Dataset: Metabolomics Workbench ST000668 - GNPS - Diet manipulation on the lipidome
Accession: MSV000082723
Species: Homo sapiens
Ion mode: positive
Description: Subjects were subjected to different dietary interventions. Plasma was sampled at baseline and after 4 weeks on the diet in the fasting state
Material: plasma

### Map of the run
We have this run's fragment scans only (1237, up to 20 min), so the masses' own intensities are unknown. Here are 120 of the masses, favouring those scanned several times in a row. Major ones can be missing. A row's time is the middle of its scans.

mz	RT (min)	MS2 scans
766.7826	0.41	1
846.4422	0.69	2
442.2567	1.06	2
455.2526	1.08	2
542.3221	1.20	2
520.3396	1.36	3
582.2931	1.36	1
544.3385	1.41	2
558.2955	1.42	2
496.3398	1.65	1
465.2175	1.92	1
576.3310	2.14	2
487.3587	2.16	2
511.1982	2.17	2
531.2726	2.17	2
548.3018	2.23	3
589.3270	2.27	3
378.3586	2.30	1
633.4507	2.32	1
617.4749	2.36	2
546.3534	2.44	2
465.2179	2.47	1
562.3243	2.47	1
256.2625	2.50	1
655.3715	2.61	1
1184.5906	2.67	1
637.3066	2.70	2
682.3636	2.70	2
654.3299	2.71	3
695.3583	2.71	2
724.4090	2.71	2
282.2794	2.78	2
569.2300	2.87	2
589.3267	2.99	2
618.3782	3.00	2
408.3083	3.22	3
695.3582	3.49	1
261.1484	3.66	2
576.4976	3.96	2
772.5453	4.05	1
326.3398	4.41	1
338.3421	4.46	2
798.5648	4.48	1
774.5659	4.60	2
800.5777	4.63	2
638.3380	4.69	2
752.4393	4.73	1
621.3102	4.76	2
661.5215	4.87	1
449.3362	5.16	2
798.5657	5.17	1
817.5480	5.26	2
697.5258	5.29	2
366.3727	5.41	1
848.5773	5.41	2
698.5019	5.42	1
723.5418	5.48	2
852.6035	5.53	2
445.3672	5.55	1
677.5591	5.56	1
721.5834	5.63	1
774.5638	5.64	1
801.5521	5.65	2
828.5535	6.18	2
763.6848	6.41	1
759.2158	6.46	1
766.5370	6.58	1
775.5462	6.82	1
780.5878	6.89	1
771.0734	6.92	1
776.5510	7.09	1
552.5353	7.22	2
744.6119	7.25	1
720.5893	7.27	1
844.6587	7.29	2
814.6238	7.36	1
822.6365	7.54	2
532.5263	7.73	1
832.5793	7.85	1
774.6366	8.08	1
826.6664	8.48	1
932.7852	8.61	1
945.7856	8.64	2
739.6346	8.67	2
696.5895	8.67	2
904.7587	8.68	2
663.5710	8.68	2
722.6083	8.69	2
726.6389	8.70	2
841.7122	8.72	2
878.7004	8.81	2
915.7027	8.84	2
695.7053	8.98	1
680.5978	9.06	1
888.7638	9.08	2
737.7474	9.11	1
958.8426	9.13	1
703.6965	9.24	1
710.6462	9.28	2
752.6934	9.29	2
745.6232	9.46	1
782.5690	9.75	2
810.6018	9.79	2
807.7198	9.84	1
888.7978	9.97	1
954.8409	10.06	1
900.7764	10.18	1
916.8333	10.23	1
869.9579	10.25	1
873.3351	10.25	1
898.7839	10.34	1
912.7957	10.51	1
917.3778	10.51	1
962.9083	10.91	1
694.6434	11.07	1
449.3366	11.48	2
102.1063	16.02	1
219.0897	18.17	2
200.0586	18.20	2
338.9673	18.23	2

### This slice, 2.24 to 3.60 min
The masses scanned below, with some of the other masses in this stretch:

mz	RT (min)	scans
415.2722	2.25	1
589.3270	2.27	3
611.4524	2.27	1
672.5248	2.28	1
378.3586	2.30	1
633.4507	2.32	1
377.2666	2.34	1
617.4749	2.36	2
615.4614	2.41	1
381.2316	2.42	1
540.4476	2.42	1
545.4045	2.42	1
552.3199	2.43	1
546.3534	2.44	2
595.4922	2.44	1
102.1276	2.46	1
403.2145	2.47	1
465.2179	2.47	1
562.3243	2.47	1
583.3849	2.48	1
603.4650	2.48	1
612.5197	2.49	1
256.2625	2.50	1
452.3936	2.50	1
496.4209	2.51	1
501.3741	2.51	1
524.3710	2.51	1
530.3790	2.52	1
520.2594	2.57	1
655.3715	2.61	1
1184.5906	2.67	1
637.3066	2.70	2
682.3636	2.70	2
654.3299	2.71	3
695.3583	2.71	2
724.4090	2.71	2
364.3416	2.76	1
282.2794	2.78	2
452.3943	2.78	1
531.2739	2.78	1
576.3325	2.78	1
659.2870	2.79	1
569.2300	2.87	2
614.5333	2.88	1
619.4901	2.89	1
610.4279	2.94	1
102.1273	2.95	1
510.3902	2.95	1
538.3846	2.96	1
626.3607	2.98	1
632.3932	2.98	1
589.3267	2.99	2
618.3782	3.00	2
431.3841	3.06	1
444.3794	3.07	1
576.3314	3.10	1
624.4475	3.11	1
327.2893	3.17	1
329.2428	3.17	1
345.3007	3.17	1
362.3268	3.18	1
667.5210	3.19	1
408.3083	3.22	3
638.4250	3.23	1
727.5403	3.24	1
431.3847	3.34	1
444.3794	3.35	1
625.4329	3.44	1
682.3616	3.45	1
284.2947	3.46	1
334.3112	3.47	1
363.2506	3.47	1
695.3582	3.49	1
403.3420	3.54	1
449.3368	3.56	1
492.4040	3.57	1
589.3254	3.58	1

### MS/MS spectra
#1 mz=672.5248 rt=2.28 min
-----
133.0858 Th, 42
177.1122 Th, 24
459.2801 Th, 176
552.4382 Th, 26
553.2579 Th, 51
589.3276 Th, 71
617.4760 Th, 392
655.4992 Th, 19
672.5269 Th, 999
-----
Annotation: Ion C34H74NO11+, likely [M+NH4]+ of C34H70O11; structure open.

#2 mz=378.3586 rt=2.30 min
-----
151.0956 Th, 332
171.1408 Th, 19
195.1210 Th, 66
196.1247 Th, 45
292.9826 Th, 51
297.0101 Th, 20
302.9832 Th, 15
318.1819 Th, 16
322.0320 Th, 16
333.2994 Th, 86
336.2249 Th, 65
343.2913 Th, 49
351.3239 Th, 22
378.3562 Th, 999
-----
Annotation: Tentative composition C21H48NO4+. A better scan would help confirm this.
Possible structures for C21H44O4 [M+NH4]+ (probability): 2-[2-(2-pentadecoxyethoxy)ethoxy]ethanol, CCCCCCCCCCCCCCCOCCOCCOCCO: 26%; not listed: 74%
Peak assignments: 151.0956 C6H15O4+; 333.2994 C19H41O4+ loss of C2H7N; 378.3562 precursor

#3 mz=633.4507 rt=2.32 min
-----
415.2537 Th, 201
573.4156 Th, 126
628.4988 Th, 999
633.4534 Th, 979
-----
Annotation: Tentative composition C32H66NaO10+. This ion alone may not settle the call.

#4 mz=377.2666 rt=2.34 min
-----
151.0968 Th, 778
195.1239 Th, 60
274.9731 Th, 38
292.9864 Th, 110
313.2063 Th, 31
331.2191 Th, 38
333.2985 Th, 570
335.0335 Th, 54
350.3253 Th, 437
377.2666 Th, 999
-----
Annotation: Tentative composition C21H38NaO4+. This ion alone may not settle the call.

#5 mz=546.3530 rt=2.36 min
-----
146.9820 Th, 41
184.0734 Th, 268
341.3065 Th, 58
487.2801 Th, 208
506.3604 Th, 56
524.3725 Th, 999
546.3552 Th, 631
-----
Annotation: Composition C26H54NNaO7P+; not identified further.

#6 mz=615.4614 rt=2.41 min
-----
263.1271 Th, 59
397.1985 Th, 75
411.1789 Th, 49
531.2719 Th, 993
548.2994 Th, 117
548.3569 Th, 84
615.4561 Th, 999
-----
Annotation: Tentative composition C36H64NaO6+. This ion alone may not settle the call. Much of the strong signal is not assigned to this ion.

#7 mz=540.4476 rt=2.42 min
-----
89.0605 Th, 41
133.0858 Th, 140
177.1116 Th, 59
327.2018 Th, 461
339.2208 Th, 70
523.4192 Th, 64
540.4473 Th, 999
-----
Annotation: Ion C28H62NO8+, likely [M+NH4]+ of C28H58O8; structure open.
Possible structures for C28H58O8 [M+NH4]+ (probability): CCCCCCCCCCCCCCOCCOCCOCCOCCOCCOCCOCCO: 26%; CCCCCCCCCCCCC(C)OCCOCCOCCOCCOCCOCCOCCO (in silico): 6%; not listed: 68%
Peak assignments: 327.2018 C14H31O8+; 523.4192 C28H59O8+ loss of NH3; 540.4473 precursor

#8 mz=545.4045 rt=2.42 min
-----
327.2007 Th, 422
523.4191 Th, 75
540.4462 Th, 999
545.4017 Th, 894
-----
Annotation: Comes out with scan 7, and together they fit one molecule, C28H58O8, as [M+NH4]+ there and [M+Na]+ here. That would make the ion C28H58NaO8+.

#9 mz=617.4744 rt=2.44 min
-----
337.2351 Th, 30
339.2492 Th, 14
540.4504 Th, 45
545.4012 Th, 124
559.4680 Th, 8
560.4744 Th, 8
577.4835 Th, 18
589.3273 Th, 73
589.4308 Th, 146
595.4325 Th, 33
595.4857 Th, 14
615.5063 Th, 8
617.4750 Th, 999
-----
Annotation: Tentative composition C36H66NaO6+. This ion alone may not settle the call.

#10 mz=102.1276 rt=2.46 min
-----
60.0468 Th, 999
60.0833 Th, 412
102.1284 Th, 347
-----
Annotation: Tentative composition C6H16N+. Much of the strong signal is not assigned to this ion.

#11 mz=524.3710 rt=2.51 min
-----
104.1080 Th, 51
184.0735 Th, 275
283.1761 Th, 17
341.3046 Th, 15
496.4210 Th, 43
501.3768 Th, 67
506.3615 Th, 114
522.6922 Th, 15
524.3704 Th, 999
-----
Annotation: lysophosphatidylcholine; LPC 18:0; C26H54NO7P; [M+H]+.
Peak assignments: 104.1080 C5H14NO+; 184.0735 C5H15NO4P+; 341.3046 C21H41O3+ loss of C5H14NO4P; 506.3615 C26H53NO6P+ loss of H2O; 524.3704 precursor

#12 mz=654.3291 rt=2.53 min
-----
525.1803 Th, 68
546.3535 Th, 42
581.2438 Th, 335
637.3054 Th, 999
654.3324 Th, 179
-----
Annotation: [M+NH4]+ of C33H50O8P2; best candidate, uncertain: CC(C)(C)c1ccc(OP2(=O)OCC3(CO2)COP(=O)(Oc2ccc(C(C)(C)C)cc2C(C)(C)C)OC3)c(C(C)(C)C)c1.
Possible structures for C33H50O8P2 [M+NH4]+ (probability): CC(C)(C)c1ccc(OP2(=O)OCC3(CO2)COP(=O)(Oc2ccc(C(C)(C)C)cc2C(C)(C)C)OC3)c(C(C)(C)C)c1: 63%; not listed: 37%
Peak assignments: 525.1803 C25H35O8P2+ loss of C8H19N; 581.2438 C29H43O8P2+ loss of C4H11N; 637.3054 C33H51O8P2+ loss of NH3; 654.3324 precursor

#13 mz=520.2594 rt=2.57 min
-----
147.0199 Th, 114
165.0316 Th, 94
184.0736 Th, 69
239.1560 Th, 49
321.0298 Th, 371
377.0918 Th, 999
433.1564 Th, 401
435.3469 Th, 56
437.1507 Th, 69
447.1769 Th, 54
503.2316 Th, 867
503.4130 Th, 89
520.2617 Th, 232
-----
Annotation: Mass differences fit NH3 to 503.2316. Tentative formulas, best first: C30H35FN3O4+ 0.12; C28H39N3NaO3S+ 0.10. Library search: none.

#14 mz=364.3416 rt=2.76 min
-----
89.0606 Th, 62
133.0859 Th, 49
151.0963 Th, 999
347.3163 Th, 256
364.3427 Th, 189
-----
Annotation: Likely 2-[2-(2-tetradecoxyethoxy)ethoxy]ethanol, CCCCCCCCCCCCCCOCCOCCOCCO or a close isomer (C20H42O4, [M+NH4]+). Class: Organooxygen compounds.
Peak assignments: 151.0963 C6H15O4+; 347.3163 C20H43O4+ loss of NH3; 364.3427 precursor

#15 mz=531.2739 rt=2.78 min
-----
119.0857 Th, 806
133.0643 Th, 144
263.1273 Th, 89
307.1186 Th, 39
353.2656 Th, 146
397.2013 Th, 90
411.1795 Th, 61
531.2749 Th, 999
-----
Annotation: Tentative composition C33H39O6+. This ion alone may not settle the call.
Peak assignments: 119.0857 C9H11+; 133.0643 C9H9O+; 263.1273 C15H19O4+; 307.1186 C16H19O6+; 397.2013 C24H29O5+ loss of C9H10O; 411.1795 C24H27O6+ loss of C9H12; 531.2749 precursor

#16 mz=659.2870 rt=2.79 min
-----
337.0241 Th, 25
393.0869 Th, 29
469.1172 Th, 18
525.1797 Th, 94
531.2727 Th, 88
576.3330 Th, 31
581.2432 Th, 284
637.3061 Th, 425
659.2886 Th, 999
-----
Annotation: This mass peaks at the same time as that of scan 12, and the two masses fit one molecule, C33H50O8P2, as [M+NH4]+ there and [M+Na]+ here. That would make the ion C33H50NaO8P2+.

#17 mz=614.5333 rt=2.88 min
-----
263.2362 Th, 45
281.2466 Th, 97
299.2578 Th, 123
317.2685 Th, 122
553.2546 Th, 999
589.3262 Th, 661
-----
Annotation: Tentative composition C36H72NO6+. A better scan would help confirm this. Much of the strong signal is not assigned to this ion.

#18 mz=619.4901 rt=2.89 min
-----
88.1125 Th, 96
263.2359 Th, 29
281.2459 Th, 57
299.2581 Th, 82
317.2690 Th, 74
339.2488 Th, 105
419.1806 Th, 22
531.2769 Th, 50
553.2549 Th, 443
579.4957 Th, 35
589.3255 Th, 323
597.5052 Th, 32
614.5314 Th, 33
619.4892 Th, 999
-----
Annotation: Tentative composition C36H68NaO6+. This ion alone may not settle the call.

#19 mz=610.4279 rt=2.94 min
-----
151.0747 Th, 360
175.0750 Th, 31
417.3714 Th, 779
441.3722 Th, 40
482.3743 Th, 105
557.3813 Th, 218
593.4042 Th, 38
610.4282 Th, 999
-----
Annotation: Ion C34H60NO8+, likely [M+NH4]+ of C34H56O8; structure open. Class: Prenol lipids.
Possible structures for C34H56O8 [M+NH4]+ (probability): Cc1c(OC2OC(C(=O)O)C(O)C(O)C2O)cc2c(c1C)OC(C)(CCCC(C)CCCC(C)CCCC(C)C)CC2 (in silico): 19%; not listed: 81%
Peak assignments: 151.0747 C9H11O2+; 175.0750 C11H11O2+; 417.3714 C28H49O2+ loss of C6H11NO6; 441.3722 C30H49O2+ loss of C4H11NO6; 482.3743 C32H50O3+•; 557.3813 C34H53O6+ loss of 2 H2O + NH3; 593.4042 C34H57O8+ loss of NH3; 610.4282 precursor

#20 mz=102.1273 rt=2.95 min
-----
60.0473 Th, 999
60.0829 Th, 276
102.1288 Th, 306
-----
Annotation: Tentative composition C6H16N+. Much of the strong signal is not assigned to this ion.

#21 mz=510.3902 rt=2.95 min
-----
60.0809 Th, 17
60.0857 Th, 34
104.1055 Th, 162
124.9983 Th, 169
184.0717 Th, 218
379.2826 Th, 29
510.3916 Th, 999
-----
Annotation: Composition C26H57NO6P+; not identified further. A better scan would help confirm this.

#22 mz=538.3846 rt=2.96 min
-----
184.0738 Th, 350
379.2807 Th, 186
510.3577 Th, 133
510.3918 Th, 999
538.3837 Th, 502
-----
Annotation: Ion C27H57NO7P+, likely [M+H]+ of C27H56NO7P; structure open. Class: Glycerophospholipids.
Peak assignments: 184.0738 C5H15NO4P+; 510.3577 C25H53NO7P+ loss of C2H4; 510.3918 C26H57NO6P+ loss of CO; 538.3837 precursor

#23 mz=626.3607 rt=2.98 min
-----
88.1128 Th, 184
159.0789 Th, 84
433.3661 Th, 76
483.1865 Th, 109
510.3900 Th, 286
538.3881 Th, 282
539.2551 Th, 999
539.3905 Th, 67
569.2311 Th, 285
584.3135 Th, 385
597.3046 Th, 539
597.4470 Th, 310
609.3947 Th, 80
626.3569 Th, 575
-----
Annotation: Mass differences fit C3H6 to 584.3135. Small ions: 88.1128 C5H14N+. No confident formula. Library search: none.

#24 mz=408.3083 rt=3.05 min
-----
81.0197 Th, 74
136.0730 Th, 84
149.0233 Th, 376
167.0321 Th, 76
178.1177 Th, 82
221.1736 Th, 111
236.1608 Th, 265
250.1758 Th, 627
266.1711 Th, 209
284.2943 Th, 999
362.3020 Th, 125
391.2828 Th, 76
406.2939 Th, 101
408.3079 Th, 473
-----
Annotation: Tentative composition C24H42NO4+. A better scan would help confirm this.
Peak assignments: 149.0233 C8H5O3+; 221.1736 C11H25O4+ loss of C13H17N; 284.2943 C18H38NO+ loss of C6H4O3; 391.2828 C24H39O4+ loss of NH3; 408.3079 precursor

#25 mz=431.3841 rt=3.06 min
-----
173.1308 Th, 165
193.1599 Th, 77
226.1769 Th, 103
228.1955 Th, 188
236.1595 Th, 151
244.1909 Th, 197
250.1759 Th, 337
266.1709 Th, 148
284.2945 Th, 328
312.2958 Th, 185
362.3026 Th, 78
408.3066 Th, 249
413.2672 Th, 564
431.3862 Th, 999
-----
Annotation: No confident formula. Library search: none.

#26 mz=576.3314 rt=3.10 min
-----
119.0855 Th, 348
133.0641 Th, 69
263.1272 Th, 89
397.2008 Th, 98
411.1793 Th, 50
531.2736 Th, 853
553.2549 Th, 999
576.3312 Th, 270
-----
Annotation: Mass differences fit C2H7N to 531.2736. Small ions: 119.0855 C9H11+. No confident formula. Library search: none.

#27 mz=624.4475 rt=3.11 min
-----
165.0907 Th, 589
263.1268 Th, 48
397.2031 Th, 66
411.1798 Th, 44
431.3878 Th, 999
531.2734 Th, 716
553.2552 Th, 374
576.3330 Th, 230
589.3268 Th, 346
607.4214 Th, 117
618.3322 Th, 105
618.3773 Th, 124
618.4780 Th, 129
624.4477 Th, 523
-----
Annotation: Tentative composition C35H62NO8+.

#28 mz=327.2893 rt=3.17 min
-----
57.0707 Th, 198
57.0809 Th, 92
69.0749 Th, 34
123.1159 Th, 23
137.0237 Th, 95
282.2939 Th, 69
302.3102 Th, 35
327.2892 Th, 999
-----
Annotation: Tentative composition C20H39O3+. A better scan would help confirm this.

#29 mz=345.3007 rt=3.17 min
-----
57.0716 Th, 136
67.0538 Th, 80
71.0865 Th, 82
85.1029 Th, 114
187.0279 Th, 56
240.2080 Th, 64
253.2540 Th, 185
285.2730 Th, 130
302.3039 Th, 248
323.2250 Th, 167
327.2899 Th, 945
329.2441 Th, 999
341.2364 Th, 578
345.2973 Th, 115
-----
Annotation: Composition C20H41O4+; not identified further. Much of the strong signal is not assigned to this ion.

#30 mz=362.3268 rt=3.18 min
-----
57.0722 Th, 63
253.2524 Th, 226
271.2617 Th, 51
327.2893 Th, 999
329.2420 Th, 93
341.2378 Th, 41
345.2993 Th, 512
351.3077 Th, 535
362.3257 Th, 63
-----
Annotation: Probably MG 17:0, C20H40O4, as [M+NH4]+.
Peak assignments: 253.2524 C17H33O+; 271.2617 C17H35O2+ loss of C3H9NO2; 327.2893 C20H39O3+ loss of H2O + NH3; 345.2993 C20H41O4+ loss of NH3; 362.3257 precursor

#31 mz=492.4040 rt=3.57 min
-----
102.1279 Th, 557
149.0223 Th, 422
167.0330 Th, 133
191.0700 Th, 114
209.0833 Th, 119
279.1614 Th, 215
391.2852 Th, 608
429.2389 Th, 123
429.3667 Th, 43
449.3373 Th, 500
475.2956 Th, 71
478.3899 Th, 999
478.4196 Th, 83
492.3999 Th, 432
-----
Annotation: Composition C30H54NO4+; not identified further.
Peak assignments: 102.1279 C6H16N+; 149.0223 C8H5O3+; 167.0330 C8H7O4+; 191.0700 C11H11O3+; 391.2852 C24H39O4+ loss of C6H15N; 478.3899 C29H52NO4+ loss of CH2; 492.3999 precursor

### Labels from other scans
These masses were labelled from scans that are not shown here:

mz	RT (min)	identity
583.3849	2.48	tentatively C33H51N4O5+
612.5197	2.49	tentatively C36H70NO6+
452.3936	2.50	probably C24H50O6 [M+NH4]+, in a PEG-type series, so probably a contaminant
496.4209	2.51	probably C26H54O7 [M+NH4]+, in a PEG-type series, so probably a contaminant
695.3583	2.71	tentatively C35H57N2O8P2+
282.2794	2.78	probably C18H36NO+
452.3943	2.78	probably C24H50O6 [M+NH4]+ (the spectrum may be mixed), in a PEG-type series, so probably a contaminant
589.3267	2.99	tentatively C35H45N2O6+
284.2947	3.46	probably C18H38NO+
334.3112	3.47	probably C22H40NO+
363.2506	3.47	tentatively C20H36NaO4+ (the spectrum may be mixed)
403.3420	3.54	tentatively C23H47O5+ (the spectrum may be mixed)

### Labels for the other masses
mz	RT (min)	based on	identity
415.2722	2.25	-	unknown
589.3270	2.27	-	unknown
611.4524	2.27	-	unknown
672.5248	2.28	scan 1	probably C34H70O11 [M+NH4]+
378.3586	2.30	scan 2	tentatively C21H48NO4+
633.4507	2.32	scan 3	tentatively C32H66NaO10+
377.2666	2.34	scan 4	tentatively C21H38NaO4+
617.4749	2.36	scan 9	tentatively C36H66NaO6+
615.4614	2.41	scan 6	tentatively C36H64NaO6+ (the spectrum may be mixed)
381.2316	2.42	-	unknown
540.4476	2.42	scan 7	probably C28H58O8 [M+NH4]+, in a PEG-type series, so probably a contaminant
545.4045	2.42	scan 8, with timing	probably [M+Na]+ of the molecule that gives 540.4476 (C28H58O8), in a PEG-type series, so probably a contaminant
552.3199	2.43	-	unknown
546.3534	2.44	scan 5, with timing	probably [M+Na]+ of the molecule that gives 524.3710 (LPC 18:0)
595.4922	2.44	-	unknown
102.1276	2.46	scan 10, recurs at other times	tentatively C6H16N+ (the spectrum may be mixed) (perhaps background, or a peak's tail)
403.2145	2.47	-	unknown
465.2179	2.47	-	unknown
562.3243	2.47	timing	probably [M+K]+ of the molecule that gives 524.3710 (LPC 18:0)
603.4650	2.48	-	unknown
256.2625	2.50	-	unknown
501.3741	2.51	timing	probably [M+Na]+ of the molecule that gives 496.4209 (C26H54O7), in a PEG-type series, so probably a contaminant
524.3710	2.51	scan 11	LPC 18:0, C26H54NO7P [M+H]+
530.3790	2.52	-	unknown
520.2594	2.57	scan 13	unknown
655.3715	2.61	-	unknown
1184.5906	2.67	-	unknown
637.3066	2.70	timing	probably [M+H]+ of the molecule that gives 654.3299 (C33H50O8P2), usually a lab contaminant
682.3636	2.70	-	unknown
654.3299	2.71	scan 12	tentatively CC(C)(C)c1ccc(OP2(=O)OCC3(CO2)COP(=O)(Oc2ccc(C(C)(C)C)cc2C(C)(C)C)OC3)c(C(C)(C)C)c1, C33H50O8P2 [M+NH4]+, usually a lab contaminant
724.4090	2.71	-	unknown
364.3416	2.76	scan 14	likely 2-[2-(2-tetradecoxyethoxy)ethoxy]ethanol or an isomer, C20H42O4 [M+NH4]+, usually a lab contaminant
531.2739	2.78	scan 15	tentatively C33H39O6+
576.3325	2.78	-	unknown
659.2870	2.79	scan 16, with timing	probably [M+Na]+ of the molecule that gives 654.3299 (C33H50O8P2), usually a lab contaminant
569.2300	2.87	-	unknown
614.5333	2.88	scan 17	tentatively C36H72NO6+ (the spectrum may be mixed)
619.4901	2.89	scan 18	tentatively C36H68NaO6+
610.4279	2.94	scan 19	probably C34H56O8 [M+NH4]+
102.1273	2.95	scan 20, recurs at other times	tentatively C6H16N+ (the spectrum may be mixed) (perhaps background, or a peak's tail)
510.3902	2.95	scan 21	probably C26H57NO6P+
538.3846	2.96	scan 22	probably C27H56NO7P [M+H]+
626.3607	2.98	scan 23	unknown
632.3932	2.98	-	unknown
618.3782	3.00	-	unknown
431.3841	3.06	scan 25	unknown
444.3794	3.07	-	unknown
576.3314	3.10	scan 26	unknown
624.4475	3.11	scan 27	tentatively C35H62NO8+
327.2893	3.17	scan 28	tentatively C20H39O3+
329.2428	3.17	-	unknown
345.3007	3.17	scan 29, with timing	probably [M+H]+ of the molecule that gives 362.3268 (likely MG 17:0)
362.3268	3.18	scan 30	likely MG 17:0, C20H40O4 [M+NH4]+
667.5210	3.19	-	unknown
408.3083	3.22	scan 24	tentatively C24H42NO4+
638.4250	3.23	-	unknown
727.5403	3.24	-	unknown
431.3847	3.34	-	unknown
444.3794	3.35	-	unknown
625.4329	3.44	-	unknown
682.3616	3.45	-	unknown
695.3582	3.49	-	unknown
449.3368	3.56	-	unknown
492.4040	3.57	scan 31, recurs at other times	C30H54NO4+ (perhaps background, or a peak's tail)
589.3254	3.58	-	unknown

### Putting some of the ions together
- At 2.42 min, 2 masses probably come from one molecule, C28H58O8, in a PEG-type series, so probably a contaminant: 540.4476 [M+NH4]+ and 545.4045 [M+Na]+.
- At 2.51 min, 2 masses probably come from one molecule, C26H54O7, in a PEG-type series, so probably a contaminant: 496.4209 [M+NH4]+ and 501.3741 [M+Na]+.
- At 2.51 min, 3 masses probably come from one molecule, LPC 18:0 (C26H54NO7P): 524.3710 [M+H]+, 546.3534 [M+Na]+ and 562.3243 [M+K]+.
- At 2.71 min, 3 masses probably come from one molecule, tentatively CC(C)(C)c1ccc(OP2(=O)OCC3(CO2)COP(=O)(Oc2ccc(C(C)(C)C)cc2C(C)(C)C)OC3)c(C(C)(C)C)c1 (C33H50O8P2), usually a lab contaminant: 654.3299 [M+NH4]+, 637.3066 [M+H]+ and 659.2870 [M+Na]+.
- At 3.18 min, 2 masses probably come from one molecule, likely MG 17:0 (C20H40O4): 362.3268 [M+NH4]+ and 345.3007 [M+H]+.